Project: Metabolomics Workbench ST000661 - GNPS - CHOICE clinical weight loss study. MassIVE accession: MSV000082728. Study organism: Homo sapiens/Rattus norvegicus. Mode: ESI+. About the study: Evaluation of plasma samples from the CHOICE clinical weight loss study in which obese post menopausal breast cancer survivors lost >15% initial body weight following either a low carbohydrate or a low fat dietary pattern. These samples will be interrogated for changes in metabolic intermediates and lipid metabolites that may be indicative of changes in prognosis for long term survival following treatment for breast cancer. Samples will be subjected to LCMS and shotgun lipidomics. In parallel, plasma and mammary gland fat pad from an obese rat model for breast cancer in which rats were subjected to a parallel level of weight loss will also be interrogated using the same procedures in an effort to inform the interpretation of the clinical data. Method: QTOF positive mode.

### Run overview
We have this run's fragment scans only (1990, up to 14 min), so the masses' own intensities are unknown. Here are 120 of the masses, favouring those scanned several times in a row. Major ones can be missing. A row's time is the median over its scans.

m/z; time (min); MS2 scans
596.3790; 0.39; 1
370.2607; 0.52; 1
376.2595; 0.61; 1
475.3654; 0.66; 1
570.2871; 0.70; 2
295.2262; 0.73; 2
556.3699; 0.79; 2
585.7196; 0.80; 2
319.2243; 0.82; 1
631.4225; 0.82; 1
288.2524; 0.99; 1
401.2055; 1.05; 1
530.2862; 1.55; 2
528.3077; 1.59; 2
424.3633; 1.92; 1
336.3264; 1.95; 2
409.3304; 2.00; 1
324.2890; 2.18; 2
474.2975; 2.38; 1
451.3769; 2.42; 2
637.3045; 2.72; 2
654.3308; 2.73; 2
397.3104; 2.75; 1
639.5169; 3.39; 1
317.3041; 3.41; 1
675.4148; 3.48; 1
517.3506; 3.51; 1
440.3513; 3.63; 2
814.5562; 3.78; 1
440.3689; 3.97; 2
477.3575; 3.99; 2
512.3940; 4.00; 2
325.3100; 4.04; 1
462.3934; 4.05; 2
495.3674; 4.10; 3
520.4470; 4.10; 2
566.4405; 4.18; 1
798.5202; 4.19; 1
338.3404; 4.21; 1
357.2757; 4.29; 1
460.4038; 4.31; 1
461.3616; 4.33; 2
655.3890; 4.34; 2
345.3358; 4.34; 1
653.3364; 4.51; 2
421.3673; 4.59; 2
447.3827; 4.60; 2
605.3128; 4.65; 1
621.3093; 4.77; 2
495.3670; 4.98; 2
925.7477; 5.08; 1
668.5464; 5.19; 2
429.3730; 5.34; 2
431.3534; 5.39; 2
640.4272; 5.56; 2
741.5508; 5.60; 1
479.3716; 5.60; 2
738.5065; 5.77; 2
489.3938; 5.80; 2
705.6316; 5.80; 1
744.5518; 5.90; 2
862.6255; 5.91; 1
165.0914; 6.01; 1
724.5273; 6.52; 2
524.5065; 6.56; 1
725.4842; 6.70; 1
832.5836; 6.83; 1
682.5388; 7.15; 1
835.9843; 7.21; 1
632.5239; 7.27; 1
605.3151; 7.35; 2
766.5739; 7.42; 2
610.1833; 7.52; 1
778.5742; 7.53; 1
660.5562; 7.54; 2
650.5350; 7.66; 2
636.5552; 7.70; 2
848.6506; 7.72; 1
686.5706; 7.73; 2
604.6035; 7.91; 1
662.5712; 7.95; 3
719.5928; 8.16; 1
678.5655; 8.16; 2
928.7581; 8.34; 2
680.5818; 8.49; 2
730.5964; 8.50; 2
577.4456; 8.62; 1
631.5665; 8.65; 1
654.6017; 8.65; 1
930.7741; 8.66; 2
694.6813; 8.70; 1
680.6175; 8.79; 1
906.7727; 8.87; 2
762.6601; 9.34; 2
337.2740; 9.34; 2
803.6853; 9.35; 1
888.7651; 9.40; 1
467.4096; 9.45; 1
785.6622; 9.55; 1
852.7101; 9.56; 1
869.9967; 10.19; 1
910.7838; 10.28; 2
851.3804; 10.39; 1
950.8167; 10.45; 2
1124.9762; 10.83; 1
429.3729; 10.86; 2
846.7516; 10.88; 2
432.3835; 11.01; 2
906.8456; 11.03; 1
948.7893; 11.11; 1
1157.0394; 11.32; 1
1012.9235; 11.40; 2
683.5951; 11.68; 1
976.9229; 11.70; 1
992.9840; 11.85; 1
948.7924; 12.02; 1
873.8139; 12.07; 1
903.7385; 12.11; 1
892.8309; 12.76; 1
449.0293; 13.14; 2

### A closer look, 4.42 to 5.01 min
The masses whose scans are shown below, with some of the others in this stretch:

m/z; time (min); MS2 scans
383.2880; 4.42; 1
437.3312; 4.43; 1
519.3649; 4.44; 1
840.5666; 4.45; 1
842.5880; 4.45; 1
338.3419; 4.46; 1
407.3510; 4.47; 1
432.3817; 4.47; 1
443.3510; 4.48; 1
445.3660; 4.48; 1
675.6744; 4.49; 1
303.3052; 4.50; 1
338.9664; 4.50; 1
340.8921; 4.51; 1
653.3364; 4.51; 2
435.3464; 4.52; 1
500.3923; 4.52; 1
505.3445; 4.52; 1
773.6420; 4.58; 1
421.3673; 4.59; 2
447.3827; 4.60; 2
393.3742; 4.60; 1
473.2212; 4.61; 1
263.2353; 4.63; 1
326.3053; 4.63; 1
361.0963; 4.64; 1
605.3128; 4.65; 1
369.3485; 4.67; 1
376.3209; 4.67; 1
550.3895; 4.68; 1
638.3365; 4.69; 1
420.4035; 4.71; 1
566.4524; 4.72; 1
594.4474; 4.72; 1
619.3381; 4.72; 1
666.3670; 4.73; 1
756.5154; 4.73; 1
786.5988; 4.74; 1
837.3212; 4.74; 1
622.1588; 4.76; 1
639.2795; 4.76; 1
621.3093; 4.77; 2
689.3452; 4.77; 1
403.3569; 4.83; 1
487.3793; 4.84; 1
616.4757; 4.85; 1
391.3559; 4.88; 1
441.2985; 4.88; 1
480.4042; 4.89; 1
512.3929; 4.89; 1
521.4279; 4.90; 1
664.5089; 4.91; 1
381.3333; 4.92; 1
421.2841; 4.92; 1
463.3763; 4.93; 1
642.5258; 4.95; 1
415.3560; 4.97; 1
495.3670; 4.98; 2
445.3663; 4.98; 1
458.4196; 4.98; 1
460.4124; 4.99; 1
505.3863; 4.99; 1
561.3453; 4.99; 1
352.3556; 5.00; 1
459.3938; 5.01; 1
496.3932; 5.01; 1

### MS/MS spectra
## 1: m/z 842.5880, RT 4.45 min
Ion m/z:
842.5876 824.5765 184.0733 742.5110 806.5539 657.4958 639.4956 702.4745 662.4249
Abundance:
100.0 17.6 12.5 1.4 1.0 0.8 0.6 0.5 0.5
Best ion formula, uncertain: C46H85NO10P+. A better scan would help confirm this.

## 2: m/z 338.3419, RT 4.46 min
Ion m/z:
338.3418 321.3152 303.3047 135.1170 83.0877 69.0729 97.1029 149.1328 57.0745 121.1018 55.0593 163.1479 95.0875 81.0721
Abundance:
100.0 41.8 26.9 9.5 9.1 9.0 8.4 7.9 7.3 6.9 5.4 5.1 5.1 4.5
A weak lead: FA 22:1 amide, C22H43NO, [M+H]+. Confidence 0.51.
Peak assignments: m/z 121.1018 C9H13+; m/z 135.1170 C10H15+; m/z 149.1328 C11H17+; m/z 163.1479 C12H19+; m/z 303.3047 C22H39+ (H2O + NH3 lost); m/z 321.3152 C22H41O+ (NH3 lost); m/z 338.3418 C22H44NO+ precursor

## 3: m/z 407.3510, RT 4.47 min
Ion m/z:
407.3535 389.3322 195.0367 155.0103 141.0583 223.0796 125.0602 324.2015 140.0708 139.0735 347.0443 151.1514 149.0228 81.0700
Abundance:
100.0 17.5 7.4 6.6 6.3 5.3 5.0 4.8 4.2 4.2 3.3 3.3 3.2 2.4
By mass alone: 125.0602 C7H9O2+, 81.0700 C6H9+.

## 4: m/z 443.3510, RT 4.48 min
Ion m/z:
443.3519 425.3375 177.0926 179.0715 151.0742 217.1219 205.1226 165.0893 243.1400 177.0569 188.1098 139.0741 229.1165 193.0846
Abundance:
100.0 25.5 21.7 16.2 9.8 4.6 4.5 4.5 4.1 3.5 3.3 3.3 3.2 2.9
Best ion formula, uncertain: C29H47O3+.

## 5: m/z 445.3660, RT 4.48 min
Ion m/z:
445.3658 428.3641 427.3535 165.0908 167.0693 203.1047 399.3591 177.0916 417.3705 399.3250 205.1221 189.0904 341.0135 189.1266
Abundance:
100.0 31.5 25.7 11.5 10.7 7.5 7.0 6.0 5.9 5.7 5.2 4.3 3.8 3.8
Ion formula C29H49O3+; adduct and structure open. A better scan would help confirm this. Confidence 0.95.
Peak assignments: m/z 165.0908 C10H13O2+; m/z 177.0916 C11H13O2+; m/z 189.0904 C12H13O2+; m/z 205.1221 C13H17O2+; m/z 399.3250 C27H43O2+ (C2H6O lost); m/z 428.3641 C29H48O2+•; m/z 445.3658 C29H49O3+ precursor

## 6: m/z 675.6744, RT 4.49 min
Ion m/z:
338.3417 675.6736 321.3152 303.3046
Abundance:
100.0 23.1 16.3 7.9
Appears at about the same time as scan 2, and together they fit one molecule, C22H43NO, as [M+H]+ there and [2M+H]+ here. That would make the ion C44H87N2O2+.
Peak assignments: m/z 303.3046 C22H39+; m/z 321.3152 C22H41O+; m/z 338.3417 C22H44NO+; m/z 675.6736 C44H87N2O2+ precursor

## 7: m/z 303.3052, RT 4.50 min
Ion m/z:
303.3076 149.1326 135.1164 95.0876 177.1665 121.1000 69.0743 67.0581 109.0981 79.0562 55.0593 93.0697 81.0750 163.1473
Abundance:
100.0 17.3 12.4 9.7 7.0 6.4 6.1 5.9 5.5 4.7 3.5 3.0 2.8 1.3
By mass alone: 149.1326 C11H17+, 135.1164 C10H15+, 93.0697 C7H9+.

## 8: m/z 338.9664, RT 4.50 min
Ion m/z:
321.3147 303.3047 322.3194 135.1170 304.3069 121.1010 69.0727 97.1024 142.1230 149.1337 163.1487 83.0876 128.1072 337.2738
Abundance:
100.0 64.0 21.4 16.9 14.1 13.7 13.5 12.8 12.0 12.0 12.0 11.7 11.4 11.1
By mass alone: 135.1170 C10H15+, 121.1010 C9H13+.

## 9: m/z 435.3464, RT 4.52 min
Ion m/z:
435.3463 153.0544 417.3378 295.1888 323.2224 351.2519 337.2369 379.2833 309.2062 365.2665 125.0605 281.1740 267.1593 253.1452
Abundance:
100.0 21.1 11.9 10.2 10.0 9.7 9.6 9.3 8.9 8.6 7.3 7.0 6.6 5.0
Best ion formula, uncertain: C27H47O4+. Confidence 0.78.
Peak assignments: m/z 125.0605 C7H9O2+; m/z 153.0544 C8H9O3+; m/z 253.1452 C14H21O4+; m/z 267.1593 C15H23O4+; m/z 281.1740 C16H25O4+; m/z 309.2062 C18H29O4+; m/z 323.2224 C19H31O4+; m/z 337.2369 C20H33O4+ (C7H14 lost); m/z 351.2519 C21H35O4+ (C6H12 lost); m/z 379.2833 C23H39O4+ (C4H8 lost); m/z 417.3378 C27H45O3+ (H2O lost); m/z 435.3463 C27H47O4+ precursor

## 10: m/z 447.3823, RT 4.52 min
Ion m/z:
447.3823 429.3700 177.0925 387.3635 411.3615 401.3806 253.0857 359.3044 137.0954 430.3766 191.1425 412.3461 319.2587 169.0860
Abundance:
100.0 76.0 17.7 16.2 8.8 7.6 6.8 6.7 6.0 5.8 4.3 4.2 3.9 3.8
Best ion formula, uncertain: C29H51O3+. A better scan would help confirm this.

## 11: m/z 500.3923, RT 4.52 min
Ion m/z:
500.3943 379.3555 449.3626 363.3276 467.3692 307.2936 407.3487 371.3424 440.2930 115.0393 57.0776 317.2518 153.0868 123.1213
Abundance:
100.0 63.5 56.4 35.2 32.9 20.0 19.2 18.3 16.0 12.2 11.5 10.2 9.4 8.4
By mass alone: 115.0393 C5H7O3+.

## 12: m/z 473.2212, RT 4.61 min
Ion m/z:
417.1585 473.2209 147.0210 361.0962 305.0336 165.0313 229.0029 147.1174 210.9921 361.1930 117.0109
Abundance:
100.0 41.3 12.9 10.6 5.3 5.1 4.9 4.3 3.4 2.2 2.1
Tentative formulas, best first: C23H39O6P2+ 0.34. Neutral losses: C4H8 to 417.1585.

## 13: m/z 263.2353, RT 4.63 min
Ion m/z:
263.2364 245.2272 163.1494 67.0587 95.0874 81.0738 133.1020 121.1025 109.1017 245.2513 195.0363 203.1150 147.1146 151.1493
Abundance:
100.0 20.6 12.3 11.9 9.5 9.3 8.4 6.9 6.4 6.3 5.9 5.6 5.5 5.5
Best ion formula, uncertain: C18H31O+. A better scan would help confirm this.

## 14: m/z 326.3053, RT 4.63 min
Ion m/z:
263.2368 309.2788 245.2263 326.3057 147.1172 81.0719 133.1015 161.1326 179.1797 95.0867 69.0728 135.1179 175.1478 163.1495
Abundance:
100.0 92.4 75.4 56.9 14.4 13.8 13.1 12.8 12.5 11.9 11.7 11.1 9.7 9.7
Likely formula C20H36O2 ([M+NH4]+, ion C20H40NO2+). Confidence 0.78.
Peak assignments: m/z 95.0867 C7H11+; m/z 133.1015 C10H13+; m/z 135.1179 C10H15+; m/z 147.1172 C11H15+; m/z 161.1326 C12H17+; m/z 175.1478 C13H19+; m/z 179.1797 C13H23+; m/z 245.2263 C18H29+; m/z 263.2368 C18H31O+; m/z 309.2788 C20H37O2+ (NH3 lost); m/z 326.3057 C20H40NO2+ precursor

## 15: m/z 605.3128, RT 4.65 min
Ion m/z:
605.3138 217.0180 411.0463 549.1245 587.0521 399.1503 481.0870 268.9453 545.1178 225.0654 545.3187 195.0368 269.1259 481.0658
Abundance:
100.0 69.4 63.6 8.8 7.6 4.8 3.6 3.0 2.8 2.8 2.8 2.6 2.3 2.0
[M+H]+ of C33H50O6P2; best candidate, uncertain: Bis (2,4-di-tert-butylphenyl) pentaerythritol diphosphite, CC(C)(C)c1ccc(OP2OCC3(CO2)COP(Oc2ccc(C(C)(C)C)cc2C(C)(C)C)OC3)c(C(C)(C)C)c1.

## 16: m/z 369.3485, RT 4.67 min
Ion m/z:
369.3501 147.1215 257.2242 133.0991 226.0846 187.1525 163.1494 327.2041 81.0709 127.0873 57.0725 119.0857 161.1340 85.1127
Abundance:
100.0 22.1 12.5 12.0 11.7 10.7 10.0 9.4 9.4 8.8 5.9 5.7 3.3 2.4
Best ion formula, uncertain: C22H45N2O2+. Possibly formed in the source.

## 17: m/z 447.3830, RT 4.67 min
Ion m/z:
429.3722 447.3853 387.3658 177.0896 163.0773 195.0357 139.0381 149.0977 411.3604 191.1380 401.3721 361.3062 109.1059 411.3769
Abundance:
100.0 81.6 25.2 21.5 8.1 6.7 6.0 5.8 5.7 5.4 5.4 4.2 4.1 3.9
Tentative formulas, best first: C29H51O3+ 0.94. Under C29H51O3+: fragment formulas: 429.3722 C29H49O2+, 411.3604 C29H47O+. Neutral losses: H2O to 429.3722.

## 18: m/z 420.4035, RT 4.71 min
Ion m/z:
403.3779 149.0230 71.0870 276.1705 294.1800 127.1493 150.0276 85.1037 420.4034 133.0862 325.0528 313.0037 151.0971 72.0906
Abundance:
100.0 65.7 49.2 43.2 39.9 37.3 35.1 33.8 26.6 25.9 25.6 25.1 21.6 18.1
Likely formula C24H50O4 ([M+NH4]+, ion C24H54NO4+).

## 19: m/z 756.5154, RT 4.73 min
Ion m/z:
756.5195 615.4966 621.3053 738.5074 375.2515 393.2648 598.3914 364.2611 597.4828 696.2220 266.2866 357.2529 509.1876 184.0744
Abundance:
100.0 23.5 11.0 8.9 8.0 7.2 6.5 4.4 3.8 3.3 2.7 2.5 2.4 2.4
Best ion formula, uncertain: C41H75NO9P+. Confidence 0.76.
Peak assignments: m/z 184.0744 C5H15NO4P+; m/z 364.2611 C18H39NO4P+; m/z 375.2515 C23H35O4+; m/z 393.2648 C23H37O5+; m/z 615.4966 C39H67O5+; m/z 738.5074 C41H73NO8P+ (H2O lost); m/z 756.5195 C41H75NO9P+ precursor

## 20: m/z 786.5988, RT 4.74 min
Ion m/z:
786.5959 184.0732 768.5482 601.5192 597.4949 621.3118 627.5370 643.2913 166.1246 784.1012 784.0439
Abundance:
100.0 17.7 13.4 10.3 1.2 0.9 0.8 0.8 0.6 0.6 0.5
[M+H]+ of PC 36:2, C44H84NO8P (rule-based lipid annotation). Only the total of carbons and double bonds is known.
Peak assignments: m/z 184.0732 C5H15NO4P+; m/z 601.5192 C39H69O4+; m/z 627.5370 C41H71O4+; m/z 786.5959 C44H85NO8P+ precursor

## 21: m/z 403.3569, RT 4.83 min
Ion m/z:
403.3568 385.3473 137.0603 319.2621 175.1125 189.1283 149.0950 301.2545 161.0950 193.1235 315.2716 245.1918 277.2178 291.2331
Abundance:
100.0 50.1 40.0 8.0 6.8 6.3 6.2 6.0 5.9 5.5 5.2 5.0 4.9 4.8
Ion formula C27H47O2+; adduct and structure open. Confidence 0.99.
Peak assignments: m/z 137.0603 C8H9O2+; m/z 175.1125 C12H15O+; m/z 189.1283 C13H17O+; m/z 193.1235 C12H17O2+; m/z 245.1918 C17H25O+; m/z 277.2178 C18H29O2+; m/z 291.2331 C19H31O2+; m/z 301.2545 C21H33O+; m/z 319.2621 C21H35O2+ (C6H12 lost); m/z 385.3473 C27H45O+ (H2O lost); m/z 403.3568 C27H47O2+ precursor

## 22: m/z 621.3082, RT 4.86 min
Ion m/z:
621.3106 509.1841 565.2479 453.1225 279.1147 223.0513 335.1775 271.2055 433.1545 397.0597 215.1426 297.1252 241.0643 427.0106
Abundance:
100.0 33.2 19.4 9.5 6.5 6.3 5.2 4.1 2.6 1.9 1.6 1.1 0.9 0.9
Likely formula C33H50O7P2 ([M+H]+, ion C33H51O7P2+). Confidence 0.94.
Peak assignments: m/z 215.1426 C15H19O+; m/z 223.0513 C11H12O3P+; m/z 271.2055 C19H27O+; m/z 279.1147 C15H20O3P+; m/z 335.1775 C19H28O3P+; m/z 397.0597 C17H19O7P2+; m/z 433.1545 C19H31O7P2+; m/z 453.1225 C21H27O7P2+; m/z 509.1841 C25H35O7P2+; m/z 565.2479 C29H43O7P2+ (C4H8 lost); m/z 621.3106 C33H51O7P2+ precursor

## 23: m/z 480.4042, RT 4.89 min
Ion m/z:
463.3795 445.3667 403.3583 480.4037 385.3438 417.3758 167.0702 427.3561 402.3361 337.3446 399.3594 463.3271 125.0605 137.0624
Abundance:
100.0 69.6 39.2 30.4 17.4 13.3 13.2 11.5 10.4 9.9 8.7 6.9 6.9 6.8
Ion formula C29H54NO4+; adduct and structure open. Confidence 0.99.
Peak assignments: m/z 125.0605 C7H9O2+; m/z 167.0702 C9H11O3+; m/z 402.3361 C26H44NO2+; m/z 403.3583 C27H47O2+ (C2H7NO2 lost); m/z 417.3758 C28H49O2+ (CH5NO2 lost); m/z 427.3561 C29H47O2+ (2 H2O + NH3 lost); m/z 445.3667 C29H49O3+ (H2O + NH3 lost); m/z 463.3795 C29H51O4+ (NH3 lost); m/z 480.4037 C29H54NO4+ precursor

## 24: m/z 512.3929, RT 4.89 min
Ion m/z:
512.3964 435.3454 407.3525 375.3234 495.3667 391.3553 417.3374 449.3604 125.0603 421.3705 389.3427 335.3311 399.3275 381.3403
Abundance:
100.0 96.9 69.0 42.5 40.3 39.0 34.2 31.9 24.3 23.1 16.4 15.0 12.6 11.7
Likely formula C29H50O6 ([M+NH4]+, ion C29H54NO6+). Confidence 0.94.
Peak assignments: m/z 125.0603 C7H9O2+; m/z 335.3311 C23H43O+; m/z 381.3403 C27H43N+•; m/z 389.3427 C26H45O2+; m/z 399.3275 C27H43O2+; m/z 407.3525 C26H47O3+; m/z 417.3374 C27H45O3+; m/z 421.3705 C27H49O3+ (C2H5NO3 lost); m/z 435.3454 C27H47O4+ (C2H7NO2 lost); m/z 495.3667 C29H51O6+ (NH3 lost); m/z 512.3964 C29H54NO6+ precursor

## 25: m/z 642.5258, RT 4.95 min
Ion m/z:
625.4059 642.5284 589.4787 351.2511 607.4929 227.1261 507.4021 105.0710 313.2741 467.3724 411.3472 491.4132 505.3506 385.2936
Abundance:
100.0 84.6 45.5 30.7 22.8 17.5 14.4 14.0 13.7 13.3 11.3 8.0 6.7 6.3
Best ion formula, uncertain: C37H72NO7+. A better scan would help confirm this.

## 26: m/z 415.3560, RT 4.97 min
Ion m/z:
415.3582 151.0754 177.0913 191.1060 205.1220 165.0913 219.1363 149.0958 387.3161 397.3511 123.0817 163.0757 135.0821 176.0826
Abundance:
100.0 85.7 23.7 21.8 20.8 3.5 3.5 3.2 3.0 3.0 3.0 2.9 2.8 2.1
Ion formula C28H47O2+; adduct and structure open. Confidence 0.99.
Ranked candidates for C28H46O2 [M+H]+: 0.08 CC(C)=CCCC(C)CCCC(C)CCCC1(C)CCc2cc(O)c(C)c(C)c2O1; 0.07 CC(C)=CCCC(C)CCCC(C)CCCC1(C)CCc2c(C)c(O)cc(C)c2O1; 0.85 none of these
Peak assignments: m/z 151.0754 C9H11O2+; m/z 165.0913 C10H13O2+; m/z 177.0913 C11H13O2+; m/z 191.1060 C12H15O2+; m/z 205.1220 C13H17O2+; m/z 415.3582 C28H47O2+ precursor

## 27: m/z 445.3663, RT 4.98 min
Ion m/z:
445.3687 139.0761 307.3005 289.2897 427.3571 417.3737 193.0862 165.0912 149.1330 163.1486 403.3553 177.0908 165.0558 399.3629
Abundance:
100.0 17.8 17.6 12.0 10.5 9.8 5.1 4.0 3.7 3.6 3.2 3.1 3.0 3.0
Ion formula C29H49O3+; adduct and structure open. Confidence 0.98.
Peak assignments: m/z 139.0761 C8H11O2+; m/z 149.1330 C11H17+; m/z 163.1486 C12H19+; m/z 165.0558 C9H9O3+; m/z 165.0912 C10H13O2+; m/z 177.0908 C11H13O2+; m/z 193.0862 C11H13O3+; m/z 289.2897 C21H37+; m/z 307.3005 C21H39O+; m/z 399.3629 C28H47O+ (CH2O2 lost); m/z 417.3737 C28H49O2+ (CO lost); m/z 427.3571 C29H47O2+ (H2O lost); m/z 445.3687 C29H49O3+ precursor

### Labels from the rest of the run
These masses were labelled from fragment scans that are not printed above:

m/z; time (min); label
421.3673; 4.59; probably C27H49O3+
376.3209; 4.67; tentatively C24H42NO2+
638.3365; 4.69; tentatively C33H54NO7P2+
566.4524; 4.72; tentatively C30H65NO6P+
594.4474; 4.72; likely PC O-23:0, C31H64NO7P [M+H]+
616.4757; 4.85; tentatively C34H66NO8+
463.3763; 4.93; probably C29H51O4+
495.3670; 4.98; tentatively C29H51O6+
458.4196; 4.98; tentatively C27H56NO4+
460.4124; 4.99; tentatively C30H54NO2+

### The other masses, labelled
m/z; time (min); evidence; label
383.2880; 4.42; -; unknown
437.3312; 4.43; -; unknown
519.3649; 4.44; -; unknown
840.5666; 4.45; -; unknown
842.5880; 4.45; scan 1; tentatively C46H85NO10P+
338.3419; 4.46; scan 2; tentatively FA 22:1 amide, C22H43NO [M+H]+, usually a lab contaminant
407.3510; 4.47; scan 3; unknown
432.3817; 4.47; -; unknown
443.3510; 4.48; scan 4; tentatively C29H47O3+
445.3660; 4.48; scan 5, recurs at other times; probably C29H49O3+ (perhaps background, or a peak's tail)
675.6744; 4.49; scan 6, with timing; probably [2M+H]+ of the molecule that gives 338.3419 (tentatively FA 22:1 amide), usually a lab contaminant
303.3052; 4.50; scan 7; unknown
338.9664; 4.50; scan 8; unknown
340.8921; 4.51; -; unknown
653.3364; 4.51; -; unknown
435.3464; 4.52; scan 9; tentatively C27H47O4+
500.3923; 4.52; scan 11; unknown
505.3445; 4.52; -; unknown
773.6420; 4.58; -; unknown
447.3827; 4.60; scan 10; tentatively C29H51O3+
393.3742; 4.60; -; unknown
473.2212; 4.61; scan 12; unknown
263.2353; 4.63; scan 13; tentatively C18H31O+
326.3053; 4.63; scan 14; probably C20H36O2 [M+NH4]+
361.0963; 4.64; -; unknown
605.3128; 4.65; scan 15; tentatively Bis (2,4-di-tert-butylphenyl) pentaerythritol diphosphite, C33H50O6P2 [M+H]+, usually a lab contaminant
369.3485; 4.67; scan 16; tentatively C22H45N2O2+
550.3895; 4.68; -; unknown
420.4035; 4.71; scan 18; probably C24H50O4 [M+NH4]+
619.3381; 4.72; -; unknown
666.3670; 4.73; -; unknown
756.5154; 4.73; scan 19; tentatively C41H75NO9P+
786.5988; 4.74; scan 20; PC 36:2, C44H84NO8P [M+H]+
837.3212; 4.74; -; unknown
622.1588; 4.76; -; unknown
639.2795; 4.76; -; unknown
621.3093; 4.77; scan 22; probably C33H50O7P2 [M+H]+
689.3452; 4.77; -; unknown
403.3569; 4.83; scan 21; C27H47O2+
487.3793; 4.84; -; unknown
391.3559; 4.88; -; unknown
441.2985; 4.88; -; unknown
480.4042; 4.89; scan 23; C29H54NO4+
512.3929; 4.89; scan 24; probably C29H50O6 [M+NH4]+
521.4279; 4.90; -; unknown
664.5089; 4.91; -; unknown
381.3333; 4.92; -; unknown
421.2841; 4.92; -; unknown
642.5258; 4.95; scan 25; tentatively C37H72NO7+
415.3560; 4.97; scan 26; C28H47O2+
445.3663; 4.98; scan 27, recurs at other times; C29H49O3+ (perhaps background, or a peak's tail)
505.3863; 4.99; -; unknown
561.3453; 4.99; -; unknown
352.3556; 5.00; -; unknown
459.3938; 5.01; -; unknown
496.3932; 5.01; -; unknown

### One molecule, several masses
- At 4.46 min, 2 masses probably come from one molecule, tentatively FA 22:1 amide (C22H43NO), usually a lab contaminant: 338.3419 [M+H]+ and 675.6744 [2M+H]+.